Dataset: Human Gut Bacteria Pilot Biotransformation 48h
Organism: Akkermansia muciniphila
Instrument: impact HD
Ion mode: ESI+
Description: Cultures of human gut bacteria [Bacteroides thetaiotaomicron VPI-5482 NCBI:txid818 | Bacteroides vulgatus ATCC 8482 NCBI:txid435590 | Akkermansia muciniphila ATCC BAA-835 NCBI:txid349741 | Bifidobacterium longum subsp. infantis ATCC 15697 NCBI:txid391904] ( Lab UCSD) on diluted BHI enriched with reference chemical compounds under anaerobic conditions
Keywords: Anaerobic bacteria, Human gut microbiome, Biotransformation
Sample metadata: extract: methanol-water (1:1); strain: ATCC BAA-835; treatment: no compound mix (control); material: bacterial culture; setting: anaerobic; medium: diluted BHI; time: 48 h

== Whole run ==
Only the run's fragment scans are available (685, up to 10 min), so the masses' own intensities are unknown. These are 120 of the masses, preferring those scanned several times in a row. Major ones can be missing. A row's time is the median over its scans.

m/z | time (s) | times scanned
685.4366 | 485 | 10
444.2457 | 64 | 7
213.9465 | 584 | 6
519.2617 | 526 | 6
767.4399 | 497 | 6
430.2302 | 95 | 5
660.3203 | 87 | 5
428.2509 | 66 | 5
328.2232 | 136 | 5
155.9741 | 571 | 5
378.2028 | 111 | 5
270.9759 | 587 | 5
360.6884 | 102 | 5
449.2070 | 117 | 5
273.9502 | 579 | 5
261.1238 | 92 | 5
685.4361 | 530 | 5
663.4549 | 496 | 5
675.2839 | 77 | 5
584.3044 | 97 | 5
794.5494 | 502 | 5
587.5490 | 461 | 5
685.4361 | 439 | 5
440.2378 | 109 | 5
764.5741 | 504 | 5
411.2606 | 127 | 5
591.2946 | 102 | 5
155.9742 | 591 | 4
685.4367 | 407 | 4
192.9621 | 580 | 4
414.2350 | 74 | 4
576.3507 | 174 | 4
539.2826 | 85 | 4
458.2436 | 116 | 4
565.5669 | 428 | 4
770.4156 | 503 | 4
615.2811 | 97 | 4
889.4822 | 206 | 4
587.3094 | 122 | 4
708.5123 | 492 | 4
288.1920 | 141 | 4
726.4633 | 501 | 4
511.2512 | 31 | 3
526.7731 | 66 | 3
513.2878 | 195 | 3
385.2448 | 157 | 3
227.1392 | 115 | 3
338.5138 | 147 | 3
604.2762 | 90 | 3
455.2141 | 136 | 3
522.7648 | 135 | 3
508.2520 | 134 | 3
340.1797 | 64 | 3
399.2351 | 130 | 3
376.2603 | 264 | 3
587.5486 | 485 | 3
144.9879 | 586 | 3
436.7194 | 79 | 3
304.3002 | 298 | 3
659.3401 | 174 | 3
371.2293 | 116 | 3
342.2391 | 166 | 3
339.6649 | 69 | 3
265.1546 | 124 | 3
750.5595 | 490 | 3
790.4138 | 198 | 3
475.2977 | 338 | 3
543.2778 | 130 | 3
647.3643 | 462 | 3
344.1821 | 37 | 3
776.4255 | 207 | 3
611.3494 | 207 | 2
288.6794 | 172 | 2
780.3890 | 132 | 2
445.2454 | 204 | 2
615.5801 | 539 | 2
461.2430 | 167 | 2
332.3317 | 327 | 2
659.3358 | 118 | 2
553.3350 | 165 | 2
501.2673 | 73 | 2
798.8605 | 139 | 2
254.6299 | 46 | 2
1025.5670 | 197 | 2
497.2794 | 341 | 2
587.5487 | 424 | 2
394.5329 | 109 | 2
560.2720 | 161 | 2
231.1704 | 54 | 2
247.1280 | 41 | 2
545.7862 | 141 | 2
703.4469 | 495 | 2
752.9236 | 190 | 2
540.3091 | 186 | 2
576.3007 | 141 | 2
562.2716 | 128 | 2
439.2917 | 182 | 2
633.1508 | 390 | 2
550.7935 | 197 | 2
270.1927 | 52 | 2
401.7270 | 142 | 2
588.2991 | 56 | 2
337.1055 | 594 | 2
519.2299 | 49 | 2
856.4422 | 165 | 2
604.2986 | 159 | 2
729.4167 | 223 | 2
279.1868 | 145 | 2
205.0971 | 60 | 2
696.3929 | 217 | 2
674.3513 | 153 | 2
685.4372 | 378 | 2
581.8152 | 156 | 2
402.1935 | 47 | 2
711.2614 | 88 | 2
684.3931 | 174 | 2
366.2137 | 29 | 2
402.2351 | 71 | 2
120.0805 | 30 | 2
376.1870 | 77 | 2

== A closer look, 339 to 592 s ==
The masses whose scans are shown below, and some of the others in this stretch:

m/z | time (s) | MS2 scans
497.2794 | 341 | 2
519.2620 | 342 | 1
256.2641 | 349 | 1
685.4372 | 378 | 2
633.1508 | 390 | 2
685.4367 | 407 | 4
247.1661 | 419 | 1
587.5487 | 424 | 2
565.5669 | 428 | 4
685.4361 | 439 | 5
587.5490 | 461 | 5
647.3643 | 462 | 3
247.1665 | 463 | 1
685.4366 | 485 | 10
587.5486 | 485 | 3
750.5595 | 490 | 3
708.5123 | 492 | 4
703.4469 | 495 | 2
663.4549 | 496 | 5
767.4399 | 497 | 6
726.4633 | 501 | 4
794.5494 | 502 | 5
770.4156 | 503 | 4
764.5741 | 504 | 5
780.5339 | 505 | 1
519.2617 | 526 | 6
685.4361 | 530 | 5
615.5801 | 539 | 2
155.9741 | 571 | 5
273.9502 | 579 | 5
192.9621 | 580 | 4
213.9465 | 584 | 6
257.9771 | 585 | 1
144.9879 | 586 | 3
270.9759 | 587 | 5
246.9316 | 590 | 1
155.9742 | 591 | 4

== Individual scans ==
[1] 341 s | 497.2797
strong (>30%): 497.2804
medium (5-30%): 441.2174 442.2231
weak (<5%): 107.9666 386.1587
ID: [M+H]+ of C24H40N4O5S; best candidate, uncertain: Cc1c(C)c(S(=O)(=O)NC(N)=NCCCC(N)C(=O)OC(C)(C)C)c(C)c2c1OC(C)(C)CC2. A better scan would help confirm this. Confidence 0.62.
Candidates for C24H40N4O5S [M+H]+, with the chance of each: 62% Cc1c(C)c(S(=O)(=O)NC(N)=NCCCC(N)C(=O)OC(C)(C)C)c(C)c2c1OC(C)(C)CC2 | 38% something else
Annotated peaks: 497.2804: precursor | 441.2174: C20H33N4O5S+ loss of C4H8

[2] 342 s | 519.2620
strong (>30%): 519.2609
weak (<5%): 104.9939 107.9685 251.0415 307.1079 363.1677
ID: Comes out with scan 1, and together they fit one molecule, C24H40N4O5S, as [M+H]+ there and [M+Na]+ here. So this ion is probably C24H40N4NaO5S+.

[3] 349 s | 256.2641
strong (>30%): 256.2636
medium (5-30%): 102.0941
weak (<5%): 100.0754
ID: The ion is C16H34NO+. A better scan would help confirm this.

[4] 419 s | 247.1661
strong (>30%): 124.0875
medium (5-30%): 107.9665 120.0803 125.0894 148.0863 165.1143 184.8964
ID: Tentative composition C12H19N6+. Confidence 0.74.
Annotated peaks: 165.1143: C8H13N4+ loss of C4H6N2 | 148.0863: C8H10N3+ loss of C4H9N3 | 124.0875: C6H10N3+ loss of C6H9N3 | 120.0803: C8H10N+ loss of C4H9N5

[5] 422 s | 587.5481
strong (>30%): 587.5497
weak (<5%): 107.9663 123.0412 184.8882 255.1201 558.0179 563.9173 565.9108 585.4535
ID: Likely inorganic or metal-containing ion. A better scan would help confirm this. Confidence 0.78.

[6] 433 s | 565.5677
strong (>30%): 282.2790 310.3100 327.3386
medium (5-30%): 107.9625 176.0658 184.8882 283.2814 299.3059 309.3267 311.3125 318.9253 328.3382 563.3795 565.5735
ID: Tentative composition C36H73N2O2+. The call may need more than this one scan. Confidence 0.77.
Candidates for C36H72N2O2 [M+H]+, with the chance of each: 11% N-[2-(hexadecanoylamino)ethyl]octadecanamide, CCCCCCCCCCCCCCCCCC(=O)NCCNC(=O)CCCCCCCCCCCCCCC | 5% CCCCCCCCCCCCCCCC(=O)NCCN(CC)C(=O)CCCCCCCCCCCCCCC (in silico) | 84% something else
Annotated peaks: 327.3386: C20H43N2O+ | 310.3100: C20H40NO+ | 309.3267: C20H41N2+ | 299.3059: C18H39N2O+ | 282.2790: C18H36NO+

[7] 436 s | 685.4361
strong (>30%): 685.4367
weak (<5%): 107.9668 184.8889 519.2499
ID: Likely siloxane background ion. A better scan would help confirm this. Confidence 0.91.

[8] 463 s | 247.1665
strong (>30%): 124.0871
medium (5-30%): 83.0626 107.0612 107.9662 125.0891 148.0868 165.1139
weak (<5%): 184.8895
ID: Tentative composition C12H19N6+. Confidence 0.74.
Annotated peaks: 165.1139: C8H13N4+ loss of C4H6N2 | 148.0868: C8H10N3+ loss of C4H9N3 | 124.0871: C6H10N3+ loss of C6H9N3 | 107.0612: C6H7N2+ loss of C6H12N4

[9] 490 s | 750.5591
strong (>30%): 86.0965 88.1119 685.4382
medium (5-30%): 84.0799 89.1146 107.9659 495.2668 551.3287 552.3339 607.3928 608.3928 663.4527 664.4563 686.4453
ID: Fragments with one fitting formula: 88.1119 C5H14N+, 86.0965 C5H12N+, 84.0799 C5H10N+. Possible markers: 86.0965 (leucine or isoleucine immonium). Formula: undetermined. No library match.

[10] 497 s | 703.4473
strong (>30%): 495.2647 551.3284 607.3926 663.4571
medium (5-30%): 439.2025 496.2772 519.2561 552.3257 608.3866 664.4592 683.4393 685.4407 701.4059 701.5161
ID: Tentative composition C42H65NaO5P+. Confidence 0.87.
Annotated peaks: 663.4571: C42H64O4P+ loss of HNaO | 496.2772: C30H41O4P+•

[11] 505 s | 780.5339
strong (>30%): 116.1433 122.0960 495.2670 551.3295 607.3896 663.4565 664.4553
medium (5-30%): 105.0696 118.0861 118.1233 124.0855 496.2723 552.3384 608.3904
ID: Fragments with one fitting formula: 122.0960 C8H12N+, 118.1233 C6H16NO+, 118.0861 C5H12NO2+, 116.1433 C7H18N+, 105.0696 C8H9+. Formula: undetermined. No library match.

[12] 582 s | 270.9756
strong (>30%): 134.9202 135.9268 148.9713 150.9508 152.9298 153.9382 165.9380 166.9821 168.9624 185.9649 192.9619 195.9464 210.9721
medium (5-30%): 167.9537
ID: Likely inorganic or metal-containing ion. Confidence 0.80.

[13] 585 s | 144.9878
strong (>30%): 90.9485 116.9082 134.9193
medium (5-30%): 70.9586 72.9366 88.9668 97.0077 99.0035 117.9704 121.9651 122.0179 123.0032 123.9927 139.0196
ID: Likely inorganic or metal-containing ion. Confidence 0.80.

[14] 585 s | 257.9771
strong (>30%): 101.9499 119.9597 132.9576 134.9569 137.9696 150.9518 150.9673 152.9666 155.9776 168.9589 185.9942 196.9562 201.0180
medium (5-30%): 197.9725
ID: Likely inorganic or metal-containing ion. Confidence 0.80.

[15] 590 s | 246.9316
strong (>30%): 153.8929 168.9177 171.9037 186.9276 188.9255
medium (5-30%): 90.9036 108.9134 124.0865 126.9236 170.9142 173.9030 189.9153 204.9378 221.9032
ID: Likely inorganic or metal-containing ion. Confidence 0.80.

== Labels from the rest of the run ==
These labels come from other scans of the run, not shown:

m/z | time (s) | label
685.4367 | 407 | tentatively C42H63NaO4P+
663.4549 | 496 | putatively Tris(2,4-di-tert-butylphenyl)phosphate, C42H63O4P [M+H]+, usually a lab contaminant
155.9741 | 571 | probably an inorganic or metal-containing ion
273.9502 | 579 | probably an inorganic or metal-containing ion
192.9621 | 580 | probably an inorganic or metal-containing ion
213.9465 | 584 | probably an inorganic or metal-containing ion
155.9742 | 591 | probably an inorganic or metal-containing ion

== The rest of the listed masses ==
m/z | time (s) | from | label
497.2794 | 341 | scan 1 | tentatively Cc1c(C)c(S(=O)(=O)NC(N)=NCCCC(N)C(=O)OC(C)(C)C)c(C)c2c1OC(C)(C)CC2, C24H40N4O5S [M+H]+
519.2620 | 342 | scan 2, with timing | probably [M+Na]+ of the molecule that gives 497.2794 (C24H40N4O5S)
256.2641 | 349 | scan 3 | probably C16H34NO+
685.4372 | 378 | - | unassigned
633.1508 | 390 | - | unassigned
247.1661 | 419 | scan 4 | tentatively C12H19N6+
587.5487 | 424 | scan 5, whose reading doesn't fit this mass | unassigned
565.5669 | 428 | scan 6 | tentatively C36H73N2O2+
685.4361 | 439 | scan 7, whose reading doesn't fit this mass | unassigned
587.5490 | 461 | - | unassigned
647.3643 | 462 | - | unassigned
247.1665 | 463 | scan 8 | tentatively C12H19N6+
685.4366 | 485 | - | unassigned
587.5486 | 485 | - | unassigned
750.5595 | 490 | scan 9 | unassigned
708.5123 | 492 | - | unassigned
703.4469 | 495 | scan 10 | tentatively C42H65NaO5P+
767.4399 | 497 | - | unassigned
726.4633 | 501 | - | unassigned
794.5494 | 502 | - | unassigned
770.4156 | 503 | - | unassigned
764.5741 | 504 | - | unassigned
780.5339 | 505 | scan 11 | unassigned
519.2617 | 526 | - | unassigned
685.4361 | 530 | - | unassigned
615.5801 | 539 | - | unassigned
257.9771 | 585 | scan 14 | probably an inorganic or metal-containing ion
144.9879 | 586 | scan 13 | probably an inorganic or metal-containing ion
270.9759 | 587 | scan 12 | probably an inorganic or metal-containing ion
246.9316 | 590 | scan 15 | probably an inorganic or metal-containing ion

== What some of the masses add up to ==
- At 341 s, 2 masses probably come from one molecule, tentatively Cc1c(C)c(S(=O)(=O)NC(N)=NCCCC(N)C(=O)OC(C)(C)C)c(C)c2c1OC(C)(C)CC2 (C24H40N4O5S): 497.2794 [M+H]+ and 519.2620 [M+Na]+.